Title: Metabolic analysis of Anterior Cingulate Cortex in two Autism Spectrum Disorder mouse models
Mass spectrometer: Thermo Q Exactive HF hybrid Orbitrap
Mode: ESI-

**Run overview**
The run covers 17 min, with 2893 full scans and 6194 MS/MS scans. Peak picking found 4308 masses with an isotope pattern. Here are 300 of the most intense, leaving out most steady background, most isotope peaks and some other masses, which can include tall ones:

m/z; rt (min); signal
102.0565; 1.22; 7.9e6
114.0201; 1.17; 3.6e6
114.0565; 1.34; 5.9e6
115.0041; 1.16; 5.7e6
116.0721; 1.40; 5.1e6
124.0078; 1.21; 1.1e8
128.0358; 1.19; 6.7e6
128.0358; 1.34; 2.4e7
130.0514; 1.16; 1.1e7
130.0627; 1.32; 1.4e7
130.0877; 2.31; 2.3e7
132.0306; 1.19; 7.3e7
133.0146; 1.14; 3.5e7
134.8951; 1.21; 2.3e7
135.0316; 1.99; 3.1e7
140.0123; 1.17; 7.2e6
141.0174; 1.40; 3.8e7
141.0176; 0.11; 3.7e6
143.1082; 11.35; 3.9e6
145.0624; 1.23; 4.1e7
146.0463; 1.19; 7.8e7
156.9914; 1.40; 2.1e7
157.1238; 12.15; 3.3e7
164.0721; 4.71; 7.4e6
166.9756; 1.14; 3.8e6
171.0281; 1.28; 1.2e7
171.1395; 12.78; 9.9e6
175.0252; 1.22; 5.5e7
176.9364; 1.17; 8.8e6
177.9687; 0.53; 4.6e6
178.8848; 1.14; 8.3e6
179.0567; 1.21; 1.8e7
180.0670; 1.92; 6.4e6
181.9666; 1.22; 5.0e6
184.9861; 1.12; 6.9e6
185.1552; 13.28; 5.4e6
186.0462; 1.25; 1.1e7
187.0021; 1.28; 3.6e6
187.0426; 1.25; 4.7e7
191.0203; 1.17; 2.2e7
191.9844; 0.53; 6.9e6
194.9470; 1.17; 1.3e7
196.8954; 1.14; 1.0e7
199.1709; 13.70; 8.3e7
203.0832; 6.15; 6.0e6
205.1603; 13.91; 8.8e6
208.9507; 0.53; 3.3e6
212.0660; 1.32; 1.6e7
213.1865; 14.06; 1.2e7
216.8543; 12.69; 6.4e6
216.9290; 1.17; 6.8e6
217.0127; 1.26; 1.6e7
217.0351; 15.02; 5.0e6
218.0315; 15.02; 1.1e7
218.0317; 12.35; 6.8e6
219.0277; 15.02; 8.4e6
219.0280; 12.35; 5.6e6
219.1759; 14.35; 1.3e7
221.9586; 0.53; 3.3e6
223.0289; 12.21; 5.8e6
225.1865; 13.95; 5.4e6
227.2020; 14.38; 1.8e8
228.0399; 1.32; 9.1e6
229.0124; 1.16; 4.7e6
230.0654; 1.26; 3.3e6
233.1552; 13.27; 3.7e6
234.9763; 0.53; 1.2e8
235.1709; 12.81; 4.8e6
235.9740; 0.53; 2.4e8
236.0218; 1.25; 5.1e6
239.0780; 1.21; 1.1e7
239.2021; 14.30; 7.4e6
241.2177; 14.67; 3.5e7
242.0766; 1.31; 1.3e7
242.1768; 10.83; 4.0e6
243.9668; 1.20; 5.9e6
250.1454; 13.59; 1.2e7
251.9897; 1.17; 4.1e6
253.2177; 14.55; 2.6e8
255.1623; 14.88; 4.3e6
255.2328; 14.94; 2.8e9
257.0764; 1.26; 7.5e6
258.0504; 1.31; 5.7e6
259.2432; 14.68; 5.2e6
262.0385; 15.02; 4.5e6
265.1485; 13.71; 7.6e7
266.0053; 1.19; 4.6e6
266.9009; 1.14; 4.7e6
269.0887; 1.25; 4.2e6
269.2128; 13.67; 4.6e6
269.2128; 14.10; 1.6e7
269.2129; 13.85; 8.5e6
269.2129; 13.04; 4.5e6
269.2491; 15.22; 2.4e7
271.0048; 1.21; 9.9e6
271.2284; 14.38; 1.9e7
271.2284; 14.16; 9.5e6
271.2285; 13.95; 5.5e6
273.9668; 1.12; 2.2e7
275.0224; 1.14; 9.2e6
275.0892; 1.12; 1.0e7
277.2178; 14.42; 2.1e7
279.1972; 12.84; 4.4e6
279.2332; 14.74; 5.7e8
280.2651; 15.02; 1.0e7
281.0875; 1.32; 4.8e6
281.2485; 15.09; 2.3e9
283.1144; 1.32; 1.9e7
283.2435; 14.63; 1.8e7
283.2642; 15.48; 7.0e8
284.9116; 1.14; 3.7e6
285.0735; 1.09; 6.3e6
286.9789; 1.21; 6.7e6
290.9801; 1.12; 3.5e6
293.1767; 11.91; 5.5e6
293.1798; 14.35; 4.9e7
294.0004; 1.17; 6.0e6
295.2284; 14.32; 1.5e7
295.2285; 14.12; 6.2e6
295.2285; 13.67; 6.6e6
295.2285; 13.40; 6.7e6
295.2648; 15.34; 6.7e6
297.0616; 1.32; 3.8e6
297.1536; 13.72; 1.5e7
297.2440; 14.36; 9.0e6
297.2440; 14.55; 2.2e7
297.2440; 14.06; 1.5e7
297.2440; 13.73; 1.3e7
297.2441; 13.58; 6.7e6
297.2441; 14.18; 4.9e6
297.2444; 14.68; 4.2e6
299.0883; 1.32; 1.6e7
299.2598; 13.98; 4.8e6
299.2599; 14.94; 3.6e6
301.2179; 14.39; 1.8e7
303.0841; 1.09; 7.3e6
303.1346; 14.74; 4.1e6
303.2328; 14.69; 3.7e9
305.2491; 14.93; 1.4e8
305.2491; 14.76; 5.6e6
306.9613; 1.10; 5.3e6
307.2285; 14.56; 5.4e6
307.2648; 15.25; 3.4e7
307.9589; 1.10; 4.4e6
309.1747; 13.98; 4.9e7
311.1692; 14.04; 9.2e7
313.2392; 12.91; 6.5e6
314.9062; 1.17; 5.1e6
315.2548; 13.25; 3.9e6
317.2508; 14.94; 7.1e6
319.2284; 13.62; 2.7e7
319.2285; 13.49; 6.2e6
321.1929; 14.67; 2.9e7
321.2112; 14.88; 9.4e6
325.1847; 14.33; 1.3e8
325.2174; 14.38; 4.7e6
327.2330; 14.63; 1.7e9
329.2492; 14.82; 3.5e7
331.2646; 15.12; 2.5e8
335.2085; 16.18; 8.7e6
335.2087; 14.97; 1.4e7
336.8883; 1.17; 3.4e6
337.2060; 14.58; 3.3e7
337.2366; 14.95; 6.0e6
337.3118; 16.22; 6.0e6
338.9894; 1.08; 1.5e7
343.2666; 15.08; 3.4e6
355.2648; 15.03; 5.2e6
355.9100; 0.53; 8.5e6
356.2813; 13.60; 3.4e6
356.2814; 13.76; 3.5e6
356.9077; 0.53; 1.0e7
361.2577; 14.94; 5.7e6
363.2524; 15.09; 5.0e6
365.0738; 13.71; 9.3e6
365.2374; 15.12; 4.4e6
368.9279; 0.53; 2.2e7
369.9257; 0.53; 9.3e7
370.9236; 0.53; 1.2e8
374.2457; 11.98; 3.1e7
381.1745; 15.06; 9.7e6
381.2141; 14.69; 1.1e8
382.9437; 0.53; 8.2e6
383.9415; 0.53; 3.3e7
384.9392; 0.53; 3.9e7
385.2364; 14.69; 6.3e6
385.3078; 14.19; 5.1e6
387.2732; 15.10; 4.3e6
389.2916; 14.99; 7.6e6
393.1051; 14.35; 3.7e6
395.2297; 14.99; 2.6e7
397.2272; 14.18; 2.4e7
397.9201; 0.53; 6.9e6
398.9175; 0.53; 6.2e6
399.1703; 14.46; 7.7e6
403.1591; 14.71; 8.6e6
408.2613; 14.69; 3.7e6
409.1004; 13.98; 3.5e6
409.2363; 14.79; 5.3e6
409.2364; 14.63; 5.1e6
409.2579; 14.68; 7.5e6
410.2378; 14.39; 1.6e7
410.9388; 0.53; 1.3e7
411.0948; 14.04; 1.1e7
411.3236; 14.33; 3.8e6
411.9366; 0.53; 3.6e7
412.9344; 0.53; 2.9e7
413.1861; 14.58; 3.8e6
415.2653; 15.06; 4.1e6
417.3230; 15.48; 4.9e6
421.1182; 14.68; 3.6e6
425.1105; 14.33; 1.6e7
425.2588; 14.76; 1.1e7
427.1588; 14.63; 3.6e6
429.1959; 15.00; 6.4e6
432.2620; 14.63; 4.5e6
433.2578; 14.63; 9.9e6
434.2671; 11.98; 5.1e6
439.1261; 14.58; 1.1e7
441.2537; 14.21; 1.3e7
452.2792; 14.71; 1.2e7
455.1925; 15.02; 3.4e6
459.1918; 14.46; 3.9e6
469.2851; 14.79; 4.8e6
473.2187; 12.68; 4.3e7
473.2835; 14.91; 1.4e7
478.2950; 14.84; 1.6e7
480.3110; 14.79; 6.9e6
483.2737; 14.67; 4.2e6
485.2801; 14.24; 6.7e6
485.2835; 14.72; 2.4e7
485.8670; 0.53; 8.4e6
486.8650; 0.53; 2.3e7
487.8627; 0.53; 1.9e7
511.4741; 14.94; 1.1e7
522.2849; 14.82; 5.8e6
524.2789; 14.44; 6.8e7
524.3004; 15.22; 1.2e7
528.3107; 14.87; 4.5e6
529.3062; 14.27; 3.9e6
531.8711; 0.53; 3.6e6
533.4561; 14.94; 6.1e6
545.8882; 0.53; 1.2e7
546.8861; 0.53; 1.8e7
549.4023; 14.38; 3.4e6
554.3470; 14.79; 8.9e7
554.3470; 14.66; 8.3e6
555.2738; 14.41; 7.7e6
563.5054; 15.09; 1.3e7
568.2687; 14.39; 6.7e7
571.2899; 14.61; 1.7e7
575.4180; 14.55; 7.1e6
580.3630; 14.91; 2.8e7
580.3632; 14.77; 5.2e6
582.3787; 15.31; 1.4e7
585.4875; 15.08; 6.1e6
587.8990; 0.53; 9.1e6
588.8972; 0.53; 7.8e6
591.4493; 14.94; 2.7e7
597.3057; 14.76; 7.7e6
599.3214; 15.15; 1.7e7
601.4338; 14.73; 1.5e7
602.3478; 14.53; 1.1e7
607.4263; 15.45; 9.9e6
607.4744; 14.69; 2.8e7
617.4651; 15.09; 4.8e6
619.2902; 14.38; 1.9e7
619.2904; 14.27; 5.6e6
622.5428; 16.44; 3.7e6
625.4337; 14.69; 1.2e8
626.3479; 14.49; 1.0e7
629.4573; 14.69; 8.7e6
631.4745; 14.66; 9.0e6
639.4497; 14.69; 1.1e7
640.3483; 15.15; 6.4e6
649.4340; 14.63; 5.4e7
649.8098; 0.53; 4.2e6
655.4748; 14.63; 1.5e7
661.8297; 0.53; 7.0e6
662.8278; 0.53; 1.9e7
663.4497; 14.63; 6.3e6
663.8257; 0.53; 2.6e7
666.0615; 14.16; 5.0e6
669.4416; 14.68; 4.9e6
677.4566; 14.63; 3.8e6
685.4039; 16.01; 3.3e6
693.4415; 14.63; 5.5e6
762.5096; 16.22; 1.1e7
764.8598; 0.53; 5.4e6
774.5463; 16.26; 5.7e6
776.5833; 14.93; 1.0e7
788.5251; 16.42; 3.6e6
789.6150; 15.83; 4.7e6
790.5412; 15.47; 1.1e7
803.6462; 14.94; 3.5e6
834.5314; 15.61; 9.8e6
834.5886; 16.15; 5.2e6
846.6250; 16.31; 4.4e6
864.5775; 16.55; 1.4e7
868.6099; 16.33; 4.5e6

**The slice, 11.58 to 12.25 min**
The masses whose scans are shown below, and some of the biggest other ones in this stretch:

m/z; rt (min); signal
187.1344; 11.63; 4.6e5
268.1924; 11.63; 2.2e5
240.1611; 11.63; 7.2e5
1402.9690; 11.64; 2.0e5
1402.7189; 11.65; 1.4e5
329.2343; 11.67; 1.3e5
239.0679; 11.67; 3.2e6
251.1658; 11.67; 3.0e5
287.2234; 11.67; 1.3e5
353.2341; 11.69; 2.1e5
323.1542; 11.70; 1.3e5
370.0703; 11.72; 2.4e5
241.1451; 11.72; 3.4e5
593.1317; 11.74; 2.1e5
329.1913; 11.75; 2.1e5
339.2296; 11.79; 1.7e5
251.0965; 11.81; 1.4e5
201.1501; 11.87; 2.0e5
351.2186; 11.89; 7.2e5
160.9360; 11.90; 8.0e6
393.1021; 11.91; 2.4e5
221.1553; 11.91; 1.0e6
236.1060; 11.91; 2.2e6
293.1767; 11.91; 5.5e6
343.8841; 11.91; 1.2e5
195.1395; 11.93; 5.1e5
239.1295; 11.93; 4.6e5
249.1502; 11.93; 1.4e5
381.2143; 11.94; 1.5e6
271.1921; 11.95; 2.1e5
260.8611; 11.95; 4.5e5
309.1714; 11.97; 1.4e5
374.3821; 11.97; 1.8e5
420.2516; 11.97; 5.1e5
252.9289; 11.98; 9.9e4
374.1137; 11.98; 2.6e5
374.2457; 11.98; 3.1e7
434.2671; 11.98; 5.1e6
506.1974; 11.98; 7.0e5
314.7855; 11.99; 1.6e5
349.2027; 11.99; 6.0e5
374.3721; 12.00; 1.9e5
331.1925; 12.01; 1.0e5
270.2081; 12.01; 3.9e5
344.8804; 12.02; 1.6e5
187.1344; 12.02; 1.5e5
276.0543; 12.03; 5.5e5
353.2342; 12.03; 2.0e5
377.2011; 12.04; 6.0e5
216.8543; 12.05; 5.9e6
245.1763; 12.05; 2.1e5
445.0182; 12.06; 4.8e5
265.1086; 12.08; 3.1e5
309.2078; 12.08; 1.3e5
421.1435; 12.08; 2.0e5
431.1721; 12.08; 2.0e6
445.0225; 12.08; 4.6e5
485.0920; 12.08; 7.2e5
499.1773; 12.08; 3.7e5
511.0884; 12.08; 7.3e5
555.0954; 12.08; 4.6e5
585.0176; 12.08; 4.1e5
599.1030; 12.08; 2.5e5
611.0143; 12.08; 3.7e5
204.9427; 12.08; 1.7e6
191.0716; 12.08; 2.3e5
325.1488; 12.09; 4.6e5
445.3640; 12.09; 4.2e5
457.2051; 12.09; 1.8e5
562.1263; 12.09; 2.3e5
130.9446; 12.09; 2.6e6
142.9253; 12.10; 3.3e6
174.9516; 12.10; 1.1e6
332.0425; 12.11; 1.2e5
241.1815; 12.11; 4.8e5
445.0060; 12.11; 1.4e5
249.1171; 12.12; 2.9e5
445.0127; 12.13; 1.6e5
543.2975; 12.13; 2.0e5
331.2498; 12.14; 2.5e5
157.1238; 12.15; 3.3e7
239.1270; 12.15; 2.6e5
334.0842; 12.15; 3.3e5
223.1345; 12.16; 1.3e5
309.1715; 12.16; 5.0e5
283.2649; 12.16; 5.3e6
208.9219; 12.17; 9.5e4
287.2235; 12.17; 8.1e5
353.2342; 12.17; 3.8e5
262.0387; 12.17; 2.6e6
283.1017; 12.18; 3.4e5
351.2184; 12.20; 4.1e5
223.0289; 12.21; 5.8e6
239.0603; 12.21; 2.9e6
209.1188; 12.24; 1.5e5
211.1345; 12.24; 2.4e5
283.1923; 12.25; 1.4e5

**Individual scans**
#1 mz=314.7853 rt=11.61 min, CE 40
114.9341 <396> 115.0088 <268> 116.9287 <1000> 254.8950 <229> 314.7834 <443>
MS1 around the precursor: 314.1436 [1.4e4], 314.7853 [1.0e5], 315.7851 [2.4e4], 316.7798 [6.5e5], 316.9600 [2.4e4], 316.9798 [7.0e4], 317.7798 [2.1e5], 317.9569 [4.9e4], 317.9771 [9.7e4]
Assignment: Likely inorganic or metal-containing ion. (p = 0.65)

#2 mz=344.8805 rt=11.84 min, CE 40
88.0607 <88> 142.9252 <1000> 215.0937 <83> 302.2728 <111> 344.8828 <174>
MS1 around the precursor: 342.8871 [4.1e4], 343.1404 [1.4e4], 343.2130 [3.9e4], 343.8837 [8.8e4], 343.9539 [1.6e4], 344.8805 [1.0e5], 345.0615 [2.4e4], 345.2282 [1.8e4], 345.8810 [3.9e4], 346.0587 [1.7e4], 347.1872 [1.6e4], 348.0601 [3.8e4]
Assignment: Likely inorganic or metal-containing ion. This scan alone may not settle the call. (p = 0.78)

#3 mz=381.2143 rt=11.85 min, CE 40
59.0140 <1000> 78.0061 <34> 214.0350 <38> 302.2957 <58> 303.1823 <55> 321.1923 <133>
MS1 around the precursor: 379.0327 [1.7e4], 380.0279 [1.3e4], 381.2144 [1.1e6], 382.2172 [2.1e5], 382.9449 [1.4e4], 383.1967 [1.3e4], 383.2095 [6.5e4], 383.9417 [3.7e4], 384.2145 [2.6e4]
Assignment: Best ion formula, uncertain: C17H33O9-. This scan alone may not settle the call. (p = 0.78).
Assigned peaks: m/z 59.0140 C2H3O2-; m/z 303.1823 C15H27O6- loss of C2H6O3; m/z 321.1923 C15H29O7- loss of C2H4O2

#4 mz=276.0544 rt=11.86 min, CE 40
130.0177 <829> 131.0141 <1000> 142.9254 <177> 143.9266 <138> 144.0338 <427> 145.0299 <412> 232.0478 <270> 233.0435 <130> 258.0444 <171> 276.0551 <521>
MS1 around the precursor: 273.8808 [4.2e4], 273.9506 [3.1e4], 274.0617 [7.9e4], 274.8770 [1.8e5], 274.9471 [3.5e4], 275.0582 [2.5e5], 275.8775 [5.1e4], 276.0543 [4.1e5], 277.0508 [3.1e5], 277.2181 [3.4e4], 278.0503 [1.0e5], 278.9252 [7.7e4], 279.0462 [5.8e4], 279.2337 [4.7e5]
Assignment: Candidate ion formulas, none certain: C13H11ClN3O2- 0.15. Precursor loses H2O to 258.0444.

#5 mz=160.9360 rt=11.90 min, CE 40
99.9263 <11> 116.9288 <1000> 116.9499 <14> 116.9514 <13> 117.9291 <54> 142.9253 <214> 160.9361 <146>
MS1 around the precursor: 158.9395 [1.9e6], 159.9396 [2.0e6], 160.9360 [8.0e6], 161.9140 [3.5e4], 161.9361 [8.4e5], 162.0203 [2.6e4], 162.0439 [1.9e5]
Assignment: Likely inorganic or metal-containing ion. (p = 0.80)

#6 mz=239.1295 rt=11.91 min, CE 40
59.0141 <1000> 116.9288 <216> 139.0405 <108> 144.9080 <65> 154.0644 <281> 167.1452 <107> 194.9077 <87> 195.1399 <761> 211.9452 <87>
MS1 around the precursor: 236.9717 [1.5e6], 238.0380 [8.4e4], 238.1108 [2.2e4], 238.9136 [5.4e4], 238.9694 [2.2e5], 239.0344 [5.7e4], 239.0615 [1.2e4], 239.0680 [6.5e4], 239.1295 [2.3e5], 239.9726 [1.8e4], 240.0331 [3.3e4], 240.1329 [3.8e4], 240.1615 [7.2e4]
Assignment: Composition C13H19O4-; not identified further. (p = 0.99).
Assigned peaks: m/z 59.0141 C2H3O2-; m/z 139.0405 C7H7O3-; m/z 154.0644 C8H10O3-•; m/z 167.1452 C11H19O- loss of C2O3; m/z 195.1399 C12H19O2- loss of CO2

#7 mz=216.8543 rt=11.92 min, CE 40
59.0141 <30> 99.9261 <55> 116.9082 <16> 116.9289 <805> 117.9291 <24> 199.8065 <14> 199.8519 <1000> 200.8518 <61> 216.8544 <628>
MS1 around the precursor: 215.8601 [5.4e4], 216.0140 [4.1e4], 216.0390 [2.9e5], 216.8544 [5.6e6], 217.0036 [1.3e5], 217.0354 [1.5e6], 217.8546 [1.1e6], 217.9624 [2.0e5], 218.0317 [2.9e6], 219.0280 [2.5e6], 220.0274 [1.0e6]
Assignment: Likely inorganic or metal-containing ion. (p = 0.80)

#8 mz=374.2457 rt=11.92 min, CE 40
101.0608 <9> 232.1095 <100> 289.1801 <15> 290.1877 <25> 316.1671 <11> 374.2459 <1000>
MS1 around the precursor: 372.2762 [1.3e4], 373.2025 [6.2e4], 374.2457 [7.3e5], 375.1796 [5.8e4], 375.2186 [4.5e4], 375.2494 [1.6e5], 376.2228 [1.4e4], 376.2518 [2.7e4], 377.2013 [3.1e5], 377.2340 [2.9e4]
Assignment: Composition C21H32N3O3-; not identified further. (p = 0.90).
Assigned peaks: m/z 101.0608 C5H9O2-; m/z 232.1095 C12H14N3O2-; m/z 289.1801 C16H23N3O2-•; m/z 290.1877 C16H24N3O2- loss of C5H8O; m/z 316.1671 C17H22N3O3- loss of C4H10; m/z 374.2459 C21H32N3O3- (precursor)

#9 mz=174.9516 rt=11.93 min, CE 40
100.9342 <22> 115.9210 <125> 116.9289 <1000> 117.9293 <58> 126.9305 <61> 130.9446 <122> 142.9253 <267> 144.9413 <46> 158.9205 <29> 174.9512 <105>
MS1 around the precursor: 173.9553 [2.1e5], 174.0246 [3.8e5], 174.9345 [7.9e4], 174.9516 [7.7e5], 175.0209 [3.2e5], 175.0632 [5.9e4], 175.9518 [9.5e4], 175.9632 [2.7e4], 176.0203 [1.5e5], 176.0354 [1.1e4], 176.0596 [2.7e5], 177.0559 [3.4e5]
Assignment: Likely inorganic or metal-containing ion. (p = 0.80)

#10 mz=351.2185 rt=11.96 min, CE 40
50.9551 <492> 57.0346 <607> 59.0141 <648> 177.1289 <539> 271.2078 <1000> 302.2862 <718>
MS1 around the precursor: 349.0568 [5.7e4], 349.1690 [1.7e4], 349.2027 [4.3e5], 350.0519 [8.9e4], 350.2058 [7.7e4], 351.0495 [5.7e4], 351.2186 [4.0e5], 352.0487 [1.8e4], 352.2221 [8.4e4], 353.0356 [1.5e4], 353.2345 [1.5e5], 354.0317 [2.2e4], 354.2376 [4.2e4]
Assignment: Composition C20H31O5-; not identified further. (p = 0.98).
Assigned peaks: m/z 57.0346 C3H5O-; m/z 59.0141 C2H3O2-; m/z 177.1289 C12H17O-; m/z 271.2078 C19H27O- loss of CH4O4
Structure candidates for C20H32O5 [M-H]-, most likely first: CCC(O)C1CC(O)C(O)C1C=CCC=CCC=CCCCC(=O)O 10%; other 90%

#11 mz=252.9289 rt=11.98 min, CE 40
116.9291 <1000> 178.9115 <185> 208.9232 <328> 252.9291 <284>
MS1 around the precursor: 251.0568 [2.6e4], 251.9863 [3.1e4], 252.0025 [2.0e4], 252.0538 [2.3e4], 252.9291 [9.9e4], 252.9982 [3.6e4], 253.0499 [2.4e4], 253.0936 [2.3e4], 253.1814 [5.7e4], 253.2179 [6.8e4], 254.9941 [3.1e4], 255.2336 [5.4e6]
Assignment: Likely inorganic or metal-containing ion. (p = 0.80) The spectrum may be mixed.

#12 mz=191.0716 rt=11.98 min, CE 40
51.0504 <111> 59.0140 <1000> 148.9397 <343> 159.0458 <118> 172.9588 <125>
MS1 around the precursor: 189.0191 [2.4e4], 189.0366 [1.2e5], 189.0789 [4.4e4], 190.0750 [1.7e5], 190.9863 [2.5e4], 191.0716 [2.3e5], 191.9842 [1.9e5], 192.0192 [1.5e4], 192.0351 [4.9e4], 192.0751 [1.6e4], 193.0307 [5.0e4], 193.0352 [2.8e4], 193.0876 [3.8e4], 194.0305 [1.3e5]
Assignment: Precursor loses CH4O to 159.0458.

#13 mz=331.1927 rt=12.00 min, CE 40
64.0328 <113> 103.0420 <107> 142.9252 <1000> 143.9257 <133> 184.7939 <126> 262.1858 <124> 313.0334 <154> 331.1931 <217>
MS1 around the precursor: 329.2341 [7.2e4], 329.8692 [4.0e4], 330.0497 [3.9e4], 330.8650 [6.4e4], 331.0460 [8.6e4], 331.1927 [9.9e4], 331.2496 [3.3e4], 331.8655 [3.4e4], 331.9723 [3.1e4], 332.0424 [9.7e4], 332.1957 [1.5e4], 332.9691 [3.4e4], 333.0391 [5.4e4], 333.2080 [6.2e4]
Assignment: Best ion formula, uncertain: C20H27O4-. Another ion of the same compound would help confirm this. Some main peaks are unassigned, so the spectrum may be mixed. The spectrum may be mixed.

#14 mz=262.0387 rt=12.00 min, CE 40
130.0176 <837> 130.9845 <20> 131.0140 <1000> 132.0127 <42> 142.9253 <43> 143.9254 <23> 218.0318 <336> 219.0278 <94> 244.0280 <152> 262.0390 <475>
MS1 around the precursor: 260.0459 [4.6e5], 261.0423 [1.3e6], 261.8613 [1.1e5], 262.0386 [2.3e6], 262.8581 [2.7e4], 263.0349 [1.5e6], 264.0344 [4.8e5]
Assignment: Likely metal adduct ion. (p = 0.60)

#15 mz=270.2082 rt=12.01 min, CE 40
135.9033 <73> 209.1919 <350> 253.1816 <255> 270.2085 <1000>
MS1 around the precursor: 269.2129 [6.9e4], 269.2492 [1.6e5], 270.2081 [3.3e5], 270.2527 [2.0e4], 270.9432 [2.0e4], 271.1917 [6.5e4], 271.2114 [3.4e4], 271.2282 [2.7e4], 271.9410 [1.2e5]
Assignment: Composition C15H28NO3-; not identified further. (p = 0.98).
Assigned peaks: m/z 209.1919 C14H25O- loss of CH3NO2; m/z 253.1816 C15H25O3- loss of NH3; m/z 270.2085 C15H28NO3- (precursor)

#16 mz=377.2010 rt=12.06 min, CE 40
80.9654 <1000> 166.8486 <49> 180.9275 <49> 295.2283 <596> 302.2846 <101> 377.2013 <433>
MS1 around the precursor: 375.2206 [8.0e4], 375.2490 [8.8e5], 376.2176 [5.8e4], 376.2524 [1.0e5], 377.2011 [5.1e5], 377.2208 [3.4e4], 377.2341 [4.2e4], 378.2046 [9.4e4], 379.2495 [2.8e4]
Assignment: Composition C18H33O6S-; not identified further. (p = 0.99).
Assigned peaks: m/z 80.9654 HO3S-; m/z 295.2283 C18H31O3- loss of H2O3S; m/z 377.2013 C18H33O6S- (precursor)

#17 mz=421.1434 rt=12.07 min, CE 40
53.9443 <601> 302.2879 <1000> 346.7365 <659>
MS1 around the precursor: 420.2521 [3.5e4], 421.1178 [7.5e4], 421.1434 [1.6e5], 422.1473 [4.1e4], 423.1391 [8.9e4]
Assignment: Best ion formula, uncertain: C22H26ClO6-. Another ion of the same compound would help confirm this. Some main peaks are unassigned, so the spectrum may be mixed.

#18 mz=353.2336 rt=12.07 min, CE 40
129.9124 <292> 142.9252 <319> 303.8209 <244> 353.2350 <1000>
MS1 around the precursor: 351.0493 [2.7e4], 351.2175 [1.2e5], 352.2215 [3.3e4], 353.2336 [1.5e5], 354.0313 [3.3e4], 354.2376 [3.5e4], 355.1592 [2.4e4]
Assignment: Composition C20H33O5-; not identified further. This scan alone may not settle the call.

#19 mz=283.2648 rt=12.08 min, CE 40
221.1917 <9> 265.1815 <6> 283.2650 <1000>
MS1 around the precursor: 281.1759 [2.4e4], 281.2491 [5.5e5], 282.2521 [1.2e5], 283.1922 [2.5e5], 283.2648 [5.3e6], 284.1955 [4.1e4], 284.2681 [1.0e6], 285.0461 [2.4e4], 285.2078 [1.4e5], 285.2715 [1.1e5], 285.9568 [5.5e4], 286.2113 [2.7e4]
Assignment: Likely stearic acid, CCCCCCCCCCCCCCCCCC(=O)O or a close isomer (C18H36O2, [M-H]-). (p = 0.79).
Assigned peaks: m/z 221.1917 C15H25O-; m/z 283.2650 C18H35O2- (precursor)

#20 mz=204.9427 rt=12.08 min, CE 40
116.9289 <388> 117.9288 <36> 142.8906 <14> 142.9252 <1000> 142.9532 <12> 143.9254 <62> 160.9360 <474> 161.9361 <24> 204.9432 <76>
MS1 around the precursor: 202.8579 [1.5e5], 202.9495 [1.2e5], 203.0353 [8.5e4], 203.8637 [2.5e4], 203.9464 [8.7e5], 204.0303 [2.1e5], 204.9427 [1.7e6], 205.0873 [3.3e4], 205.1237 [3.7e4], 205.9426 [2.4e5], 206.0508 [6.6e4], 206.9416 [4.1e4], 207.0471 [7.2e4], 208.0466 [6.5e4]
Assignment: Likely inorganic or metal-containing ion. (p = 0.80)

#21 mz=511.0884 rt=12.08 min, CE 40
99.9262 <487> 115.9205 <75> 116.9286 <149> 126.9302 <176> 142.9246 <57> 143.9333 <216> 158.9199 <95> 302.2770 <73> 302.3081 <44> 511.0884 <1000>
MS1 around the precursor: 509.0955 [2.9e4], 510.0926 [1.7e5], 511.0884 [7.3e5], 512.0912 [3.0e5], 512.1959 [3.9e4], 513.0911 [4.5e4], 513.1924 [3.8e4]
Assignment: Likely inorganic or metal-containing ion. (p = 0.80)

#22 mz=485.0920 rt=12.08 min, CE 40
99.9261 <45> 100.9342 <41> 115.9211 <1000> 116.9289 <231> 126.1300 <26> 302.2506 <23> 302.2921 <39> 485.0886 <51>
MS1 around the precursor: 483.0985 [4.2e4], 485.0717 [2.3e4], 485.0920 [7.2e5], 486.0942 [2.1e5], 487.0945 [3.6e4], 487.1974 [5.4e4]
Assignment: Likely inorganic or metal-containing ion. (p = 0.80)

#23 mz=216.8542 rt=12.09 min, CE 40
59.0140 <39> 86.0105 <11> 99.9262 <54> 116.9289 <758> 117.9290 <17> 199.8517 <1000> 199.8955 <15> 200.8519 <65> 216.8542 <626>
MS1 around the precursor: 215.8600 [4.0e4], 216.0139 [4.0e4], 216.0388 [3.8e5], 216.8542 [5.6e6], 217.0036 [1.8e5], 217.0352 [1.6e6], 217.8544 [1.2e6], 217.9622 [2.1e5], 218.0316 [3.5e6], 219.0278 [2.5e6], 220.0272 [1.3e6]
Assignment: Likely inorganic or metal-containing ion. (p = 0.80)

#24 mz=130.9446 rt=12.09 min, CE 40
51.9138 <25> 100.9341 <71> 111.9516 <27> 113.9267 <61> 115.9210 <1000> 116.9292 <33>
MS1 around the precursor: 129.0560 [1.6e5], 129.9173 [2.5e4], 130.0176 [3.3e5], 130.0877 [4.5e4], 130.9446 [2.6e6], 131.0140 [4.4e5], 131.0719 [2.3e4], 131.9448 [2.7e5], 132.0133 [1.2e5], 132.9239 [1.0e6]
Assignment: Likely inorganic or metal-containing ion. (p = 0.80)

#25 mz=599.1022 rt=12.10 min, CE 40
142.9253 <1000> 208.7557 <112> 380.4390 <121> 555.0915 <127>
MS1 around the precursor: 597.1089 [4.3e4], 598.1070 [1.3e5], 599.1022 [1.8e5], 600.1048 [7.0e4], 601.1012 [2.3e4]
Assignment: Likely inorganic or metal-containing ion. (p = 0.65)

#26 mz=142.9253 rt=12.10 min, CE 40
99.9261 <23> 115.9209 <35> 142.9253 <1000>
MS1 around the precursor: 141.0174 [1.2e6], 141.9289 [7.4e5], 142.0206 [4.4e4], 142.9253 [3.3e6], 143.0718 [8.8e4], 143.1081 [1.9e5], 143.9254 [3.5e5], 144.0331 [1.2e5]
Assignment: Best ion formula, uncertain: C3BrN2-.

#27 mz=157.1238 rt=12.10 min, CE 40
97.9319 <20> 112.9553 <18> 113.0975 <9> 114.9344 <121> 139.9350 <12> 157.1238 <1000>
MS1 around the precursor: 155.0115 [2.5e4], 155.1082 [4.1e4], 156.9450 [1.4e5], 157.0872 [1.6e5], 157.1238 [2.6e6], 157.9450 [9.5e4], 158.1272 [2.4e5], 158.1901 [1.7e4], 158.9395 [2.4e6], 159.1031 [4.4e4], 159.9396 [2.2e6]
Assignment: Ion C9H17O2-, likely [M-H]- of C9H18O2; structure open.

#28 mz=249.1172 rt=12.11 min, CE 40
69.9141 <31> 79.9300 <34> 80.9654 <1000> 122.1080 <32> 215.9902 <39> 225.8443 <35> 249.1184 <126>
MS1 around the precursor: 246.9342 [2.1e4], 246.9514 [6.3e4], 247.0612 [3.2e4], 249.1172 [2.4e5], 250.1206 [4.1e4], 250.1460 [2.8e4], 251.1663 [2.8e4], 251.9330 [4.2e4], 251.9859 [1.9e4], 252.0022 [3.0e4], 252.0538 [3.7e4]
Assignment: Best ion formula, uncertain: C11H21O4S-. This scan alone may not settle the call. (p = 0.76).
Assigned peaks: m/z 80.9654 HO3S-; m/z 249.1184 C11H21O4S- (precursor)

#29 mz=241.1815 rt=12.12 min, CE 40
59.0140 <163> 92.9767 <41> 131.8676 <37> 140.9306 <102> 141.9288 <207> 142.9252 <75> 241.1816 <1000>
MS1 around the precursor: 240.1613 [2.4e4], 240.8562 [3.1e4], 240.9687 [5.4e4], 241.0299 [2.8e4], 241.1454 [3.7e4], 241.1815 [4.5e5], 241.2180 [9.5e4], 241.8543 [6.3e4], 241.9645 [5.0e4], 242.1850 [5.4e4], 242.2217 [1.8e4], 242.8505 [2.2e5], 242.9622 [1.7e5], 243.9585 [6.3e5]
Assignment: Composition C14H25O3-; not identified further. This scan alone may not settle the call.

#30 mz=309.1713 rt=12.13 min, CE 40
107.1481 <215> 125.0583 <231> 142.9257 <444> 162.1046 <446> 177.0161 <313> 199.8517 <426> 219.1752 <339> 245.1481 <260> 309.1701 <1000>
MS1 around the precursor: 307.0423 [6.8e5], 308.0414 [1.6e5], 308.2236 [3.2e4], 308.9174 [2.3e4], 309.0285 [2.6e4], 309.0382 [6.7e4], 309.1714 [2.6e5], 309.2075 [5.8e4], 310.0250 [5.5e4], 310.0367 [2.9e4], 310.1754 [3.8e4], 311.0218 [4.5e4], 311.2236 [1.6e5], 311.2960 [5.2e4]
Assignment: Best ion formula, uncertain: C17H25O5-.

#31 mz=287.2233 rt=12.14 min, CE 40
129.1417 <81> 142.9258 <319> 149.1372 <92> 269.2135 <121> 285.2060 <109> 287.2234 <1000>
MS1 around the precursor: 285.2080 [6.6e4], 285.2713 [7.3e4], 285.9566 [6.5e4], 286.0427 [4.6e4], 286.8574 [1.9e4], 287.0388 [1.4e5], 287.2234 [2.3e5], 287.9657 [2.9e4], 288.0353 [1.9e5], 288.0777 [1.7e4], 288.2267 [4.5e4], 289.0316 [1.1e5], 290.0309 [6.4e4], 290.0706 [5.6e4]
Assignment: Best ion formula, uncertain: C16H31O4-.

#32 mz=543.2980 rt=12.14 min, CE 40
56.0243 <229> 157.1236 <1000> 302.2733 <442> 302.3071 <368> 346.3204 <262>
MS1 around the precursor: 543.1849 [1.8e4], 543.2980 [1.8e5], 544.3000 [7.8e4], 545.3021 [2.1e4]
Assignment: No annotation.

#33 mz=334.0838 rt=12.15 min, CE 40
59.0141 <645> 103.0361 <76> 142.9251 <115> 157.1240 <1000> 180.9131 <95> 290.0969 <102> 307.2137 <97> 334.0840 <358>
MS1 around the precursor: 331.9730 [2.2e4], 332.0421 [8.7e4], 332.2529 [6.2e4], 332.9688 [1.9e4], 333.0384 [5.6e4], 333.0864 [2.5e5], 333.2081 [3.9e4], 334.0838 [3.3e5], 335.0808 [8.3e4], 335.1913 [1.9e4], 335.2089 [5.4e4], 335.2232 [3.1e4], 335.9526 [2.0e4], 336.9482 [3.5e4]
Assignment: No confident match or formula.

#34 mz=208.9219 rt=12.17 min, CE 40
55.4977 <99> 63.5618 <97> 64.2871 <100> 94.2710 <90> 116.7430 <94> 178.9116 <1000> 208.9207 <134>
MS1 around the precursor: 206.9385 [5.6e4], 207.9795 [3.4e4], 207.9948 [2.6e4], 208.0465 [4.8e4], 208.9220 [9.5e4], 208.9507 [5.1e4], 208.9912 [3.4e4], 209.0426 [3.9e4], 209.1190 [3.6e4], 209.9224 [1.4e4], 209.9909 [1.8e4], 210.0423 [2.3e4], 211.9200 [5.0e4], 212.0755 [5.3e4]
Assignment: Likely inorganic or metal-containing ion. This scan alone may not settle the call. (p = 0.78) The spectrum may be mixed.

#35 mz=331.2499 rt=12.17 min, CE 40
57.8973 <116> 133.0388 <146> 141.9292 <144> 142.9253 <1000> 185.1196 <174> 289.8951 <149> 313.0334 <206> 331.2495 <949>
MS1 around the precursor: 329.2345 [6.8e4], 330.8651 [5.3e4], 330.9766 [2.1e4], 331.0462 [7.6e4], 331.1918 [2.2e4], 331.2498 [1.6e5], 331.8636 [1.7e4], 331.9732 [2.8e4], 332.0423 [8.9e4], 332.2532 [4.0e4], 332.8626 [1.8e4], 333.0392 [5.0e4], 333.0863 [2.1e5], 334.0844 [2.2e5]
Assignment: Best ion formula, uncertain: C18H35O5-. Another ion of the same compound would help confirm this. Some main peaks are unassigned, so the spectrum may be mixed. The spectrum may be mixed.

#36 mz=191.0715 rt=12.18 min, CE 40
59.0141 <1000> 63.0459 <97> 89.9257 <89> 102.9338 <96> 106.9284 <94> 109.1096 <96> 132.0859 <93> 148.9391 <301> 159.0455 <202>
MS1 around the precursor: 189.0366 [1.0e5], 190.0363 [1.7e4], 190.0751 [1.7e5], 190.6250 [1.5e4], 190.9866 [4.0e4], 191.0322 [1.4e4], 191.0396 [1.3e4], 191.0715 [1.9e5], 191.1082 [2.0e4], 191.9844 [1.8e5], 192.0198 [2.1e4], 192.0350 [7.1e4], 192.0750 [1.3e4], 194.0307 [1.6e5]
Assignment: Precursor loses CH4O to 159.0455.

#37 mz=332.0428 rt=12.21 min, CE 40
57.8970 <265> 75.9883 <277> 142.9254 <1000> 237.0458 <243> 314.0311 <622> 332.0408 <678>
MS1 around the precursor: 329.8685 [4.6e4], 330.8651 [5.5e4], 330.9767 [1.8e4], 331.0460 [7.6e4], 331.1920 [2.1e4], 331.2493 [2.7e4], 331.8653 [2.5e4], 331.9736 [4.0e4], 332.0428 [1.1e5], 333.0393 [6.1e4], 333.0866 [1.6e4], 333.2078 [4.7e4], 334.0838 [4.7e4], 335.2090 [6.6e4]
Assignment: Likely inorganic or metal-containing ion. This scan alone may not settle the call. (p = 0.78)

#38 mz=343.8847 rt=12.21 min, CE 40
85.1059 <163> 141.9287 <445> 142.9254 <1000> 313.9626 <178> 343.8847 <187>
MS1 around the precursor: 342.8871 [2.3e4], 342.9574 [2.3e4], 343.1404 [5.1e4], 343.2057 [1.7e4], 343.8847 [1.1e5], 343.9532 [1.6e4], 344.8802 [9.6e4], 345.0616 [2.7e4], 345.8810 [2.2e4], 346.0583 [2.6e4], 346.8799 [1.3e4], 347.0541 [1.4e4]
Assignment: Likely inorganic or metal-containing ion. (p = 0.65)

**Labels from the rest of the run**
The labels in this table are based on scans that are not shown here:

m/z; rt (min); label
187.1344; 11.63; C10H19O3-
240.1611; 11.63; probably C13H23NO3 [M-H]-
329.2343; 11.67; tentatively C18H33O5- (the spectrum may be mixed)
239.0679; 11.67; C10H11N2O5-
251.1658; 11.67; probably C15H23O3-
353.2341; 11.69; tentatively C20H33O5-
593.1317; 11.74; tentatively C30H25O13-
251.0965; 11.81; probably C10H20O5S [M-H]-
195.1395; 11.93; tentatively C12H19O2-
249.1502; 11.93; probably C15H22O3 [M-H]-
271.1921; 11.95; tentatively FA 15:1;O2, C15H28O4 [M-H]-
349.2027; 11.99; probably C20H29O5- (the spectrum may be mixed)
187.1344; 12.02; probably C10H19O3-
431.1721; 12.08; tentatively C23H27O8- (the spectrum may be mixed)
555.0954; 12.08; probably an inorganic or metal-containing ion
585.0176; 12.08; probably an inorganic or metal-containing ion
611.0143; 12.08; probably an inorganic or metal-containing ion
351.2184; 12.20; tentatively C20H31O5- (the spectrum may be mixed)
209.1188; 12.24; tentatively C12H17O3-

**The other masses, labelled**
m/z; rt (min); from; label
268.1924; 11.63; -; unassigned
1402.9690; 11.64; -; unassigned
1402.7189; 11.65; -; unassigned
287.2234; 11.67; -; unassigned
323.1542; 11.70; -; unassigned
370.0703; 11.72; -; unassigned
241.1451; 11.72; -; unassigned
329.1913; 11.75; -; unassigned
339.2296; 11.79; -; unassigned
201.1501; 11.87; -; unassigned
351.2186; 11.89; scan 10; C20H31O5-
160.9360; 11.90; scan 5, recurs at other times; probably an inorganic or metal-containing ion (perhaps background, or a peak's tail)
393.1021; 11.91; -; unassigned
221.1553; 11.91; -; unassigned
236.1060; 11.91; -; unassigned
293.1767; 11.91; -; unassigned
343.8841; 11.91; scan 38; probably an inorganic or metal-containing ion
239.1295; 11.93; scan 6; C13H19O4-
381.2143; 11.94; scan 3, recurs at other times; tentatively C17H33O9- (perhaps background, or a peak's tail)
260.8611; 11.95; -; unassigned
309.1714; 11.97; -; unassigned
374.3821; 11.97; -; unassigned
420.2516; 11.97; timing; probably [M+HCOO]- of the molecule that gives 374.2457 (C21H33N3O3)
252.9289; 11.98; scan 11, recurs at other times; probably an inorganic or metal-containing ion (perhaps background, or a peak's tail)
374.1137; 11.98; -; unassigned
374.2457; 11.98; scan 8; C21H32N3O3-, which with 420.2516 and 434.2671 fits [M-H]- of C21H33N3O3
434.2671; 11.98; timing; probably [M+CH3COO]- of the molecule that gives 374.2457 (C21H33N3O3)
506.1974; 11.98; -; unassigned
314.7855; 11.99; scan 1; probably an inorganic or metal-containing ion
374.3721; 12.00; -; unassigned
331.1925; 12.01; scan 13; tentatively C20H27O4- (the spectrum may be mixed)
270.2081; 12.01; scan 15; C15H28NO3-
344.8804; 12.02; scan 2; probably an inorganic or metal-containing ion
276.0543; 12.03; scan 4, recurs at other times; unassigned (perhaps background, or a peak's tail)
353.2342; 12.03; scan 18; probably C20H33O5-
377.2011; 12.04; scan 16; C18H33O6S-
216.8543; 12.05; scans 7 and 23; probably an inorganic or metal-containing ion
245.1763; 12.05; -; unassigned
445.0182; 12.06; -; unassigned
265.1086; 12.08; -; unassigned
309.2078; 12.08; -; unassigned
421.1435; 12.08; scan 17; tentatively C22H26ClO6- (the spectrum may be mixed)
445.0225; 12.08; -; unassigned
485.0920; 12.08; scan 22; probably an inorganic or metal-containing ion
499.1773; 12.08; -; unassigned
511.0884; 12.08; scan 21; probably an inorganic or metal-containing ion
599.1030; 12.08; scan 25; probably an inorganic or metal-containing ion
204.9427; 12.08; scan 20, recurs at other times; probably an inorganic or metal-containing ion (perhaps background, or a peak's tail)
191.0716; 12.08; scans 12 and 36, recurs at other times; unassigned (perhaps background, or a peak's tail)
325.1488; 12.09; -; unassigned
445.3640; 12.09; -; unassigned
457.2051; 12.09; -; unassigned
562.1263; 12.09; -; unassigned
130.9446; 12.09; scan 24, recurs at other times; probably an inorganic or metal-containing ion (perhaps background, or a peak's tail)
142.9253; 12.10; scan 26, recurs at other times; tentatively C3BrN2- (perhaps background, or a peak's tail)
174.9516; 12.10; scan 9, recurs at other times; probably an inorganic or metal-containing ion (perhaps background, or a peak's tail)
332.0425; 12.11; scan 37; probably an inorganic or metal-containing ion
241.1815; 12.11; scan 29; probably C14H25O3-
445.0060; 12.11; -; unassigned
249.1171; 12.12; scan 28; tentatively C11H21O4S-
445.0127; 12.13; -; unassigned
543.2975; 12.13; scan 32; unassigned
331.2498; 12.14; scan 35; tentatively C18H35O5- (the spectrum may be mixed)
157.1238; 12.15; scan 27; probably C9H18O2 [M-H]-
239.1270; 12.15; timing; probably [M-H+CH3COONa]- of the molecule that gives 157.1238 (C9H18O2)
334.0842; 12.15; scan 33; unassigned
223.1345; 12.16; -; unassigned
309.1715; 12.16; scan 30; tentatively C17H25O5-
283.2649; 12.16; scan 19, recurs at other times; likely stearic acid or an isomer, C18H36O2 [M-H]- (perhaps background, or a peak's tail)
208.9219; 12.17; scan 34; probably an inorganic or metal-containing ion
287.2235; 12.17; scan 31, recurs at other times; tentatively C16H31O4- (perhaps background, or a peak's tail)
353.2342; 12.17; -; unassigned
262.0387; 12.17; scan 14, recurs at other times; probably a metal adduct ion (perhaps background, or a peak's tail)
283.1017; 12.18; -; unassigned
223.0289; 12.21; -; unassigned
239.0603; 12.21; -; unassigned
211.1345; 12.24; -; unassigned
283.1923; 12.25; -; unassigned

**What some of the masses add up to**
- At 11.98 min, 3 masses probably come from one molecule, C21H33N3O3: 374.2457 [M-H]-, 420.2516 [M+HCOO]- and 434.2671 [M+CH3COO]-.
- At 12.15 min, 2 masses probably come from one molecule, C9H18O2: 157.1238 [M-H]- and 239.1270 [M-H+CH3COONa]-.